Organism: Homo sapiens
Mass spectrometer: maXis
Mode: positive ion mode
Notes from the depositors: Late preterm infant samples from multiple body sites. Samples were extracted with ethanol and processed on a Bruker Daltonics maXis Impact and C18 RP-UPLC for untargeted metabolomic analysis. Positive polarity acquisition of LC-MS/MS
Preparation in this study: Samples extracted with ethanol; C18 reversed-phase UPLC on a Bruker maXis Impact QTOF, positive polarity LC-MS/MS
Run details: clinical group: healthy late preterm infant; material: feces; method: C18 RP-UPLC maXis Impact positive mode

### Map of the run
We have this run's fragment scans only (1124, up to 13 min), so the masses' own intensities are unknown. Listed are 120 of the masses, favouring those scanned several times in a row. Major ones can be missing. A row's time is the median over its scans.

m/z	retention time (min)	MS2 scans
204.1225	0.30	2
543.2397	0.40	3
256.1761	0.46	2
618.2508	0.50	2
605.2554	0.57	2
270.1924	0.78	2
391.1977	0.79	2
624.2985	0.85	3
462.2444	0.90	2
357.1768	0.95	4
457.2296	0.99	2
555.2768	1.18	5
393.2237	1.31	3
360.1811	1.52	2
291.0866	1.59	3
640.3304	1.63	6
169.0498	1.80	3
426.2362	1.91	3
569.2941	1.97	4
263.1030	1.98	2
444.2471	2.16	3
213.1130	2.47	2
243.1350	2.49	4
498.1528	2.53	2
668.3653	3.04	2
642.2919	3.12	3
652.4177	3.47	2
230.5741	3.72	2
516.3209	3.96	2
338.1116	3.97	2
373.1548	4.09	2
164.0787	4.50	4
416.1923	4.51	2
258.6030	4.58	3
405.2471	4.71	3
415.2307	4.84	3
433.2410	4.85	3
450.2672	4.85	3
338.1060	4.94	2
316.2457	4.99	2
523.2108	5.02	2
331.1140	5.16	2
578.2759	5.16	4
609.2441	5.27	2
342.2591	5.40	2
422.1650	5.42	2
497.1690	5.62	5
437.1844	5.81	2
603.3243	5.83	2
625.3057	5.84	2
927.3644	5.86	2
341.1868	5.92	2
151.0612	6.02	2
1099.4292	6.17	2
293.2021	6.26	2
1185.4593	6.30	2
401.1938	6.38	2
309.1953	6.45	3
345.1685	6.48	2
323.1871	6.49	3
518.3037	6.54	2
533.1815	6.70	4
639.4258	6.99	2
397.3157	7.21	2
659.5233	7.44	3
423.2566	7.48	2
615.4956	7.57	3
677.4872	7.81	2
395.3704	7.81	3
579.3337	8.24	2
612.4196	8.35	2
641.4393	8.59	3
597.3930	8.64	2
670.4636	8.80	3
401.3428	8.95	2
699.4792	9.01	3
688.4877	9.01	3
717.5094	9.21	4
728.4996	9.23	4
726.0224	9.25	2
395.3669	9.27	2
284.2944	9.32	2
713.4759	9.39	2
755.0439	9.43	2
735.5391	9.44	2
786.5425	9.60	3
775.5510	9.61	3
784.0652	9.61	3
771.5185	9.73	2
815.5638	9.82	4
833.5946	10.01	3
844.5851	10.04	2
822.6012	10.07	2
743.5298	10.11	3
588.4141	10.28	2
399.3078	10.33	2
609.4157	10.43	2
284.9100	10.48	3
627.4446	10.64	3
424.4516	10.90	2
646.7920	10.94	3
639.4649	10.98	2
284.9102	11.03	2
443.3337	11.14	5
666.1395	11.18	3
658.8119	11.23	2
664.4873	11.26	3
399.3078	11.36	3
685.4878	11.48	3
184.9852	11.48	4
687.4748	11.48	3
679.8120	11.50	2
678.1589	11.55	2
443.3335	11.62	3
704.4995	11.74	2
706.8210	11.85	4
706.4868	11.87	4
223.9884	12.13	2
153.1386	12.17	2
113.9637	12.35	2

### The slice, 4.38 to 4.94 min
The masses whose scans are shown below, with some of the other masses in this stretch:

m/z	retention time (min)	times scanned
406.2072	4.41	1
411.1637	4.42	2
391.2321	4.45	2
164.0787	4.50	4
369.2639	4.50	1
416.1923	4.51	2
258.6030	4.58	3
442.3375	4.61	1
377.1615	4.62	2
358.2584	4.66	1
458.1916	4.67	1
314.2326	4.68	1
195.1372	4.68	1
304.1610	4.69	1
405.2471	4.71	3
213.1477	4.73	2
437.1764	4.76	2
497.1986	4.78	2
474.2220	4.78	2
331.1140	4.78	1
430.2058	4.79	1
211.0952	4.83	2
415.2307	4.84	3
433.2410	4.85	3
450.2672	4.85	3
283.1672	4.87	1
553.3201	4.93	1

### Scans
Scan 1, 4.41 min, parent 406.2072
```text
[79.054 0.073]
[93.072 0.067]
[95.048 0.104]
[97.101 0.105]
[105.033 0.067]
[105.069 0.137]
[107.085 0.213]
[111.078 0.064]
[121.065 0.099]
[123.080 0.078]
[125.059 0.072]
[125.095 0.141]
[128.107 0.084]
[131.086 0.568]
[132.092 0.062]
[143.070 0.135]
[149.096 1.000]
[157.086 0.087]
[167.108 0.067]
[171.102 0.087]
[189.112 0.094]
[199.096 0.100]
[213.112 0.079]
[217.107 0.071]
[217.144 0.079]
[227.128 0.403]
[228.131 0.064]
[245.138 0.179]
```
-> Best ion formula, uncertain: C18H32NO9+. This scan alone may not settle the call. Estimated probability 0.72.
Annotated peaks:
  m/z 79.054 C6H7+
  m/z 93.072 C7H9+
  m/z 95.048 C6H7O+
  m/z 97.101 C7H13+
  m/z 105.033 C7H5O+
  m/z 105.069 C8H9+
  m/z 107.085 C8H11+
  m/z 121.065 C8H9O+
  m/z 123.080 C8H11O+
  m/z 125.059 C7H9O2+
  m/z 125.095 C8H13O+
  m/z 131.086 C10H11+
  m/z 143.070 C7H11O3+
  m/z 149.096 C10H13O+
  m/z 157.086 C8H13O3+
  m/z 167.108 C10H15O2+
  m/z 171.102 C9H15O3+
  m/z 189.112 C9H17O4+
  m/z 199.096 C10H15O4+
  m/z 213.112 C11H17O4+
  m/z 217.107 C10H17O5+
  m/z 217.144 C11H21O4+
  m/z 227.128 C12H19O4+
  m/z 245.138 C12H21O5+

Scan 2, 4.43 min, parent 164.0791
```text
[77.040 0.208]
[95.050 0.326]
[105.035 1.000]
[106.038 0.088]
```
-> The ion is C10H11O2+. What was isolated is the M+1 isotope of that ion. Estimated probability 0.97.

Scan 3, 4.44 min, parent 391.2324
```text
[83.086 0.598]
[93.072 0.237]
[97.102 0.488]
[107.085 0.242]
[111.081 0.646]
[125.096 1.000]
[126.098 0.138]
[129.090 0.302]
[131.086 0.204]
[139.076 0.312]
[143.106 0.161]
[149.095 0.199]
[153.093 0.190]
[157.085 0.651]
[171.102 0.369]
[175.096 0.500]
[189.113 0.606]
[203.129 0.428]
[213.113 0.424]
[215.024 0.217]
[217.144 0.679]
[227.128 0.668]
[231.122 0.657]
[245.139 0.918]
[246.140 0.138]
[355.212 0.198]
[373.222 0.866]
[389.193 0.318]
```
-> Best ion formula, uncertain: C19H35O8+.
Annotated peaks:
  m/z 83.086 C6H11+
  m/z 97.102 C7H13+
  m/z 107.085 C8H11+
  m/z 111.081 C7H11O+
  m/z 125.096 C8H13O+
  m/z 129.090 C7H13O2+
  m/z 131.086 C10H11+
  m/z 139.076 C8H11O2+
  m/z 143.106 C8H15O2+
  m/z 149.095 C10H13O+
  m/z 153.093 C9H13O2+
  m/z 157.085 C8H13O3+
  m/z 171.102 C9H15O3+
  m/z 175.096 C8H15O4+
  m/z 189.113 C9H17O4+
  m/z 203.129 C10H19O4+
  m/z 213.113 C11H17O4+
  m/z 217.144 C11H21O4+
  m/z 227.128 C12H19O4+
  m/z 231.122 C11H19O5+
  m/z 245.139 C12H21O5+
  m/z 355.212 C19H31O6+
  m/z 373.222 C19H33O7+

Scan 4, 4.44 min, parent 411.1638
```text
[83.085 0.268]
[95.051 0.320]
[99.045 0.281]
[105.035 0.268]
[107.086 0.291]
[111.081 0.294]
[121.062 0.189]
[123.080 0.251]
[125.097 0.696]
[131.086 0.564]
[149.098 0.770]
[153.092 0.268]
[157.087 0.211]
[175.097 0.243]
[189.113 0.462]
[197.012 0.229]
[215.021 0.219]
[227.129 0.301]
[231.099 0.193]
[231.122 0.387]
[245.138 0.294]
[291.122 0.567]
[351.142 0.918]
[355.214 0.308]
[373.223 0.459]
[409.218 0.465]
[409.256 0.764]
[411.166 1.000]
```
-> C18H28NaO9+; most likely C18H28O9 as [M+Na]+. No structure assigned. This scan alone may not settle the call. Estimated probability 0.91.
Annotated peaks:
  m/z 83.085 C6H11+
  m/z 95.051 C6H7O+
  m/z 99.045 C5H7O2+
  m/z 105.035 C7H5O+
  m/z 107.086 C8H11+
  m/z 111.081 C7H11O+
  m/z 121.062 C6H10NaO+
  m/z 125.097 C8H13O+
  m/z 131.086 C10H11+
  m/z 149.098 C10H13O+
  m/z 153.092 C9H13O2+
  m/z 157.087 C8H13O3+
  m/z 175.097 C8H15O4+
  m/z 189.113 C9H17O4+
  m/z 215.021 C8H7O7+
  m/z 231.099 C12H16NaO3+
  m/z 351.142 C16H24NaO7+
  m/z 411.166 precursor

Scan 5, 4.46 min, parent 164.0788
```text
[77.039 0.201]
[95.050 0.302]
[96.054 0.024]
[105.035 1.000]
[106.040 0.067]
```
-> The ion is C10H11O2+. What was isolated is the M+1 isotope of that ion. Estimated probability 0.97.

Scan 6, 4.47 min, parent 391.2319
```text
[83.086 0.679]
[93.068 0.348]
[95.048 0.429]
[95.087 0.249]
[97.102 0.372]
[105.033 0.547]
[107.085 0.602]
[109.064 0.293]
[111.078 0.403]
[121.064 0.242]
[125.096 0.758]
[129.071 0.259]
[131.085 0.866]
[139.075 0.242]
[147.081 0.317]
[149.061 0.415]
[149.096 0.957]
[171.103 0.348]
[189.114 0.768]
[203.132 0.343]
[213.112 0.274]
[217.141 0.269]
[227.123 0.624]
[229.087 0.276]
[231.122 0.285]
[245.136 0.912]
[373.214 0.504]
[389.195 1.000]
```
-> Best ion formula, uncertain: C19H35O8+. This scan alone may not settle the call. Estimated probability 0.78.
Annotated peaks:
  m/z 83.086 C6H11+
  m/z 95.048 C6H7O+
  m/z 95.087 C7H11+
  m/z 97.102 C7H13+
  m/z 105.033 C7H5O+
  m/z 107.085 C8H11+
  m/z 109.064 C7H9O+
  m/z 121.064 C8H9O+
  m/z 125.096 C8H13O+
  m/z 129.071 C10H9+
  m/z 131.085 C10H11+
  m/z 139.075 C8H11O2+
  m/z 147.081 C10H11O+
  m/z 149.061 C9H9O2+
  m/z 149.096 C10H13O+
  m/z 171.103 C9H15O3+
  m/z 189.114 C9H17O4+
  m/z 213.112 C11H17O4+
  m/z 231.122 C11H19O5+

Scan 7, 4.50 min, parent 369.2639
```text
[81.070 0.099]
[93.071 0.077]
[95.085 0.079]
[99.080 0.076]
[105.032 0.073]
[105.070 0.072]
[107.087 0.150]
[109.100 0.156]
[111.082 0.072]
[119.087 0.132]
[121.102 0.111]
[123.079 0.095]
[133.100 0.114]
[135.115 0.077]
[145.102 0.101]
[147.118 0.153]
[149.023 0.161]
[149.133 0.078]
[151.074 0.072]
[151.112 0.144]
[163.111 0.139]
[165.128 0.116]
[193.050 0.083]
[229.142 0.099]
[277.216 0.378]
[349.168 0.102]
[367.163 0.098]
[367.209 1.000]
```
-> C21H37O5+; most likely C21H36O5 as [M+H]+. No structure assigned. Estimated probability 0.78.
Annotated peaks:
  m/z 81.070 C6H9+
  m/z 93.071 C7H9+
  m/z 95.085 C7H11+
  m/z 99.080 C6H11O+
  m/z 105.032 C7H5O+
  m/z 105.070 C8H9+
  m/z 107.087 C8H11+
  m/z 109.100 C8H13+
  m/z 111.082 C7H11O+
  m/z 119.087 C9H11+
  m/z 121.102 C9H13+
  m/z 123.079 C8H11O+
  m/z 145.102 C11H13+
  m/z 147.118 C11H15+
  m/z 149.023 C8H5O3+
  m/z 149.133 C11H17+
  m/z 151.074 C9H11O2+
  m/z 151.112 C10H15O+
  m/z 163.111 C11H15O+
  m/z 165.128 C11H17O+
  m/z 229.142 C12H21O4+
  m/z 277.216 C18H29O2+

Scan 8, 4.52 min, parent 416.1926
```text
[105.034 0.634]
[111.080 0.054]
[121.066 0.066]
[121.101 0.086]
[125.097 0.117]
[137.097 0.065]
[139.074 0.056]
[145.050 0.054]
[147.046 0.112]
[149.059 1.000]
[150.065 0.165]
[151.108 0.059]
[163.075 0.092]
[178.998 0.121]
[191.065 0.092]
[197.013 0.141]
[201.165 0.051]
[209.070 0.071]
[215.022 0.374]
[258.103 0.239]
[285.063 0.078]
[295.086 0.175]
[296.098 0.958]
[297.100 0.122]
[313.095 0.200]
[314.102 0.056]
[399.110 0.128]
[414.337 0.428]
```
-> Best ion formula, uncertain: C19H30NO9+. Estimated probability 0.73.
Annotated peaks:
  m/z 105.034 C7H5O+
  m/z 111.080 C7H11O+
  m/z 121.066 C8H9O+
  m/z 121.101 C9H13+
  m/z 125.097 C8H13O+
  m/z 137.097 C9H13O+
  m/z 139.074 C8H11O2+
  m/z 145.050 C6H9O4+
  m/z 147.046 C9H7O2+
  m/z 149.059 C9H9O2+
  m/z 163.075 C10H11O2+
  m/z 201.165 C15H21+
  m/z 285.063 C12H13O8+
  m/z 296.098 C10H18NO9+
  m/z 314.102 C17H16NO5+

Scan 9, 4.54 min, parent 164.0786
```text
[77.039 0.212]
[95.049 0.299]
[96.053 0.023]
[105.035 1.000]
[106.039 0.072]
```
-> The ion is C10H11O2+. What was isolated is the M+1 isotope of that ion. Estimated probability 0.97.

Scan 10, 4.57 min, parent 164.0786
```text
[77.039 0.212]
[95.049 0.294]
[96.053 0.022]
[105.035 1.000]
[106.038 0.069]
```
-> C10H11O2+; most likely C10H10O2 as [M+H]+. No structure assigned. What was isolated is the M+1 isotope of that ion. Estimated probability 0.90.

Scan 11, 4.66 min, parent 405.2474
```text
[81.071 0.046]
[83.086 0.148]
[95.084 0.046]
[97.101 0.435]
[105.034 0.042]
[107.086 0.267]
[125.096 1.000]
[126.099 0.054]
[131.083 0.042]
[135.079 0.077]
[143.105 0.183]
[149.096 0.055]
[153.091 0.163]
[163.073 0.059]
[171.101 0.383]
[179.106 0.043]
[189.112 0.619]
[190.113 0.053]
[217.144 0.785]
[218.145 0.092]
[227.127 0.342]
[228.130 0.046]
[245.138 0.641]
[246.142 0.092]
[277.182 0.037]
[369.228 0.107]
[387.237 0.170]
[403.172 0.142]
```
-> Best ion formula, uncertain: C20H37O8+.
Annotated peaks:
  m/z 81.071 C6H9+
  m/z 83.086 C6H11+
  m/z 97.101 C7H13+
  m/z 105.034 C7H5O+
  m/z 107.086 C8H11+
  m/z 125.096 C8H13O+
  m/z 143.105 C8H15O2+
  m/z 149.096 C10H13O+
  m/z 153.091 C9H13O2+
  m/z 171.101 C9H15O3+
  m/z 179.106 C11H15O2+
  m/z 189.112 C9H17O4+
  m/z 217.144 C11H21O4+
  m/z 227.127 C12H19O4+
  m/z 245.138 C12H21O5+
  m/z 369.228 C20H33O6+
  m/z 387.237 C20H35O7+

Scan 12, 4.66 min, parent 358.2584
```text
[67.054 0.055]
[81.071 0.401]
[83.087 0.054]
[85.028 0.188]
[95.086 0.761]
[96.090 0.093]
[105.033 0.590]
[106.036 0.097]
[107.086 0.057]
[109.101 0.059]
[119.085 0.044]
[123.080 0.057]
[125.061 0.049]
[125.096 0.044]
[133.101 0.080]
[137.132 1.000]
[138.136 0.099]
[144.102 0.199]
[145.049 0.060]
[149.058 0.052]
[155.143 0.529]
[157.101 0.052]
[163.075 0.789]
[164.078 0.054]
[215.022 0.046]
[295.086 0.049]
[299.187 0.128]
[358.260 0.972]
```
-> Best ion formula, uncertain: C19H36NO5+. Estimated probability 0.76.
Annotated peaks:
  m/z 67.054 C5H7+
  m/z 81.071 C6H9+
  m/z 83.087 C6H11+
  m/z 85.028 C4H5O2+
  m/z 95.086 C7H11+
  m/z 105.033 C7H5O+
  m/z 107.086 C8H11+
  m/z 109.101 C8H13+
  m/z 119.085 C9H11+
  m/z 123.080 C8H11O+
  m/z 125.061 C7H9O2+
  m/z 125.096 C8H13O+
  m/z 133.101 C10H13+
  m/z 137.132 C10H17+
  m/z 144.102 C7H14NO2+
  m/z 145.049 C6H9O4+
  m/z 155.143 C10H19O+
  m/z 157.101 C12H13+
  m/z 163.075 C10H11O2+
  m/z 299.187 C16H27O5+
  m/z 358.260 precursor

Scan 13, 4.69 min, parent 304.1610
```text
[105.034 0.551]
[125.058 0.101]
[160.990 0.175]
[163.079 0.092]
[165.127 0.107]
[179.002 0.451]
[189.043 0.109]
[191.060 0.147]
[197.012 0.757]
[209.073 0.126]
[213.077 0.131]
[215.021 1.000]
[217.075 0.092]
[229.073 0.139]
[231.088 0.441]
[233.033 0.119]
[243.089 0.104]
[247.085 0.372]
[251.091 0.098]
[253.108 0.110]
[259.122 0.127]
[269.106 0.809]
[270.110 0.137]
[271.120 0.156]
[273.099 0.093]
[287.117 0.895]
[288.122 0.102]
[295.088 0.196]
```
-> No confident match or formula.

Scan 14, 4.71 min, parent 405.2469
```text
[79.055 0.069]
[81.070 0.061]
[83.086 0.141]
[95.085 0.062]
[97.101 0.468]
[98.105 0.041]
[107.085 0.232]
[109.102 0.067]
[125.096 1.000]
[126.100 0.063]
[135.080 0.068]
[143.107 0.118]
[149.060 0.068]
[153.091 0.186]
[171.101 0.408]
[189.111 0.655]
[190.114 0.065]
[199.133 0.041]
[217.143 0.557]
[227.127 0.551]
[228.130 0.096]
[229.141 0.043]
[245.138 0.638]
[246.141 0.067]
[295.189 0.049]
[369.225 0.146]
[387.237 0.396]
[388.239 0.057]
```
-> Best ion formula, uncertain: C20H37O8+.
Annotated peaks:
  m/z 79.055 C6H7+
  m/z 81.070 C6H9+
  m/z 83.086 C6H11+
  m/z 95.085 C7H11+
  m/z 97.101 C7H13+
  m/z 107.085 C8H11+
  m/z 109.102 C8H13+
  m/z 125.096 C8H13O+
  m/z 135.080 C9H11O+
  m/z 143.107 C8H15O2+
  m/z 149.060 C9H9O2+
  m/z 153.091 C9H13O2+
  m/z 171.101 C9H15O3+
  m/z 189.111 C9H17O4+
  m/z 199.133 C11H19O3+
  m/z 217.143 C11H21O4+
  m/z 227.127 C12H19O4+
  m/z 245.138 C12H21O5+
  m/z 295.189 C17H27O4+
  m/z 369.225 C20H33O6+
  m/z 387.237 C20H35O7+

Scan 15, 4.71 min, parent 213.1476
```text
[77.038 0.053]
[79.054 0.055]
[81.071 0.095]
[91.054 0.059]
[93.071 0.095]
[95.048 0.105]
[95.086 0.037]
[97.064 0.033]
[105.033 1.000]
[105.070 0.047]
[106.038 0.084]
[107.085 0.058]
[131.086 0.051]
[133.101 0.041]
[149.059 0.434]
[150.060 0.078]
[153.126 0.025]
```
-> The ion is C12H21O3+. This scan alone may not settle the call. Estimated probability 0.95.
Annotated peaks:
  m/z 77.038 C6H5+
  m/z 79.054 C6H7+
  m/z 81.071 C6H9+
  m/z 91.054 C7H7+
  m/z 93.071 C7H9+
  m/z 95.048 C6H7O+
  m/z 105.033 C7H5O+
  m/z 105.070 C8H9+
  m/z 107.085 C8H11+
  m/z 131.086 C10H11+
  m/z 133.101 C10H13+

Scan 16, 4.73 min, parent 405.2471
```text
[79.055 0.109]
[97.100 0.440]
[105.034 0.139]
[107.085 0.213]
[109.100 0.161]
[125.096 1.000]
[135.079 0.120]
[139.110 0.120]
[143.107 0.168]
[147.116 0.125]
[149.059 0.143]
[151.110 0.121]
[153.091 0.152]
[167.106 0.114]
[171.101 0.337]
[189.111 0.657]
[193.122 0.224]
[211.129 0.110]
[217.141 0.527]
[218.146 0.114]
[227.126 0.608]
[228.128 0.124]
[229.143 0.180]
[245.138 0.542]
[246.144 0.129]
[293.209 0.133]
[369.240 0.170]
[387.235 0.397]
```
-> Best ion formula, uncertain: C20H37O8+.
Annotated peaks:
  m/z 79.055 C6H7+
  m/z 97.100 C7H13+
  m/z 105.034 C7H5O+
  m/z 107.085 C8H11+
  m/z 109.100 C8H13+
  m/z 125.096 C8H13O+
  m/z 143.107 C8H15O2+
  m/z 147.116 C11H15+
  m/z 149.059 C9H9O2+
  m/z 153.091 C9H13O2+
  m/z 167.106 C10H15O2+
  m/z 171.101 C9H15O3+
  m/z 189.111 C9H17O4+
  m/z 193.122 C12H17O2+
  m/z 227.126 C12H19O4+
  m/z 229.143 C12H21O4+
  m/z 245.138 C12H21O5+
  m/z 293.209 C18H29O3+
  m/z 387.235 C20H35O7+

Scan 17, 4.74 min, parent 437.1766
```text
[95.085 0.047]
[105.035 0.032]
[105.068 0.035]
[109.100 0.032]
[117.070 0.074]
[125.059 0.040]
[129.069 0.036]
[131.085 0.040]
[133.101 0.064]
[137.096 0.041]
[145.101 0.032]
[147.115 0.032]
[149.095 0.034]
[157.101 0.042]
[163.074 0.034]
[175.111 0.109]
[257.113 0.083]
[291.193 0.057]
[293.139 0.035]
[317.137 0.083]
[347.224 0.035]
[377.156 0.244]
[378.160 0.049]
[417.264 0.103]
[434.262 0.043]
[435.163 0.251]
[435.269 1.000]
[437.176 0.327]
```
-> Best ion formula, uncertain: C20H30NaO9+.

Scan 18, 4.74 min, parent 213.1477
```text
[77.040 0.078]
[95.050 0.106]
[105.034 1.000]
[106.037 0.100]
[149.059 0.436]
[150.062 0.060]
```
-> The ion is C12H21O3+. This scan alone may not settle the call. Estimated probability 0.97.
Annotated peaks:
  m/z 77.040 C6H5+
  m/z 95.050 C6H7O+
  m/z 105.034 C7H5O+

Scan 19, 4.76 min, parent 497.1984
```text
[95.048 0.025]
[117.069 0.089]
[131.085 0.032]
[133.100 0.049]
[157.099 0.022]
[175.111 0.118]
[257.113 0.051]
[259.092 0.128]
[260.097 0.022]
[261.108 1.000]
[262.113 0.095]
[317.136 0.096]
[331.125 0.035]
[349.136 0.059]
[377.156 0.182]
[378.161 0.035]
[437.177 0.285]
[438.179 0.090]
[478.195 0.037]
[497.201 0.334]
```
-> Best ion formula, uncertain: C22H34NaO11+. This scan alone may not settle the call. Estimated probability 0.76.
Annotated peaks:
  m/z 257.113 C14H18NaO3+
  m/z 259.092 C13H16NaO4+
  m/z 261.108 C13H18NaO4+
  m/z 317.136 C16H22NaO5+
  m/z 377.156 C18H26NaO7+
  m/z 437.177 C20H30NaO9+
  m/z 497.201 precursor

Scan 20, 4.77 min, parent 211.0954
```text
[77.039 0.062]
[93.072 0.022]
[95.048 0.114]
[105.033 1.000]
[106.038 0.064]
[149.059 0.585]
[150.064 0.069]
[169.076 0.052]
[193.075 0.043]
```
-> [M+H]+ of C11H14O4, probably 2-(2-Hydroxyethoxy)ethyl benzoate, O=C(OCCOCCO)c1ccccc1. Estimated probability 0.75.
Annotated peaks:
  m/z 77.039 C6H5+ phenyl
  m/z 95.048 C6H7O+
  m/z 105.033 C7H5O+ benzoyl
  m/z 149.059 C9H9O2+ (*CCOC(=O)c1ccccc1)
Possible structures for C11H14O4 [M+H]+ (probability):
  0.75 2-(2-Hydroxyethoxy)ethyl benzoate, O=C(OCCOCCO)c1ccccc1
  0.25 something else

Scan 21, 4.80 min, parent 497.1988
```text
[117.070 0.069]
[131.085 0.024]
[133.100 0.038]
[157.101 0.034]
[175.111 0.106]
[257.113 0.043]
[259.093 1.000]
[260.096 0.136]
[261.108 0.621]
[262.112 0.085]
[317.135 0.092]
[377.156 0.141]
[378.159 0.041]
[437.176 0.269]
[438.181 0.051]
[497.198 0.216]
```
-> Best ion formula, uncertain: C22H34NaO11+. This scan alone may not settle the call. Estimated probability 0.76.
Annotated peaks:
  m/z 117.070 C9H9+
  m/z 257.113 C14H18NaO3+
  m/z 259.093 C13H16NaO4+
  m/z 261.108 C13H18NaO4+
  m/z 317.135 C16H22NaO5+
  m/z 437.176 C20H30NaO9+
  m/z 497.198 precursor

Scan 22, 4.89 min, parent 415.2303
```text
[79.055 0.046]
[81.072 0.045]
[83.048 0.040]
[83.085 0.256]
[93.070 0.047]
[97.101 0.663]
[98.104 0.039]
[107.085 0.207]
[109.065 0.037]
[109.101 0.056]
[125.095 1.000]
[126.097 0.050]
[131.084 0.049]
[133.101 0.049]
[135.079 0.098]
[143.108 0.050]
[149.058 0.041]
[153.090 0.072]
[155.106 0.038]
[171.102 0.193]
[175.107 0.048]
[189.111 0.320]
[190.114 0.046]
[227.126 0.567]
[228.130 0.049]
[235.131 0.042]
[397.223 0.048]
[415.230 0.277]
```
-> The ion is C21H35O8+. Estimated probability 0.94.
Annotated peaks:
  m/z 79.055 C6H7+
  m/z 83.085 C6H11+
  m/z 93.070 C7H9+
  m/z 97.101 C7H13+
  m/z 107.085 C8H11+
  m/z 109.101 C8H13+
  m/z 125.095 C8H13O+
  m/z 131.084 C10H11+
  m/z 133.101 C10H13+
  m/z 135.079 C9H11O+
  m/z 143.108 C8H15O2+
  m/z 153.090 C9H13O2+
  m/z 171.102 C9H15O3+
  m/z 189.111 C9H17O4+
  m/z 227.126 C12H19O4+
  m/z 397.223 C21H33O7+
  m/z 415.230 precursor

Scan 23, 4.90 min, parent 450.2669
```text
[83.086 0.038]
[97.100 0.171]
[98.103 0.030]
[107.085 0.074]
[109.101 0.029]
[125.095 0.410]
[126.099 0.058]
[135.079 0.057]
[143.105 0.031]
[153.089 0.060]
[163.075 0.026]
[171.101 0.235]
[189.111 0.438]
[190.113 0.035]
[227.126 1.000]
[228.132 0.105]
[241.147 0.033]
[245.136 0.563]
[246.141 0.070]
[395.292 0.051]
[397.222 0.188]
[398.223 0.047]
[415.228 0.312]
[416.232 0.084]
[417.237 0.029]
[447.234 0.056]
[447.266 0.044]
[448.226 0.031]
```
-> Best ion formula, uncertain: C21H40NO9+.
Annotated peaks:
  m/z 97.100 C7H13+
  m/z 107.085 C8H11+
  m/z 125.095 C8H13O+
  m/z 135.079 C9H11O+
  m/z 171.101 C9H15O3+
  m/z 189.111 C9H17O4+
  m/z 227.126 C12H19O4+
  m/z 245.136 C12H21O5+
  m/z 397.222 C21H33O7+

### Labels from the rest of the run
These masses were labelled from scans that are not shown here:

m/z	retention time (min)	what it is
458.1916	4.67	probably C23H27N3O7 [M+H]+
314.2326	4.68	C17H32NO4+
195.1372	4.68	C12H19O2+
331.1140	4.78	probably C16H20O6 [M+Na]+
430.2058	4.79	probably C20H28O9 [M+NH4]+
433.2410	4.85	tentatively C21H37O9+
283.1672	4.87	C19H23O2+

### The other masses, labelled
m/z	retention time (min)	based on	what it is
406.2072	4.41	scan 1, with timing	probably [M+NH4]+ of the molecule that gives 411.1637 (C18H28O9)
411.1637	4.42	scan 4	probably C18H28O9 [M+Na]+
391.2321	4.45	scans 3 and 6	tentatively C19H35O8+
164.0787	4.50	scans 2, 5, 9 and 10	perhaps an isotope peak of C10H11O2+
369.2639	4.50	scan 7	probably C21H36O5 [M+H]+
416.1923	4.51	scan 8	tentatively C19H30NO9+
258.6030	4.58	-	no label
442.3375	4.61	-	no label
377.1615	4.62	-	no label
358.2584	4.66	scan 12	tentatively C19H36NO5+
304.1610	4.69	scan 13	no label
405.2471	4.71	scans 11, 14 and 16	tentatively C20H37O8+
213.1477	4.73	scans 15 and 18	probably C12H21O3+
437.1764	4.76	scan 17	tentatively C20H30NaO9+
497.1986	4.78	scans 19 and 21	tentatively C22H34NaO11+
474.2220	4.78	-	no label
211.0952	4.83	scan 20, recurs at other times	likely 2-(2-Hydroxyethoxy)ethyl benzoate, C11H14O4 [M+H]+, usually a lab contaminant (perhaps background, or a peak's tail)
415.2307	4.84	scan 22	C21H35O8+
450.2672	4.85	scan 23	tentatively C21H40NO9+
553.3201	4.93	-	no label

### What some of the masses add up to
- At 4.42 min, 2 masses probably come from one molecule, C18H28O9: 411.1637 [M+Na]+ and 406.2072 [M+NH4]+.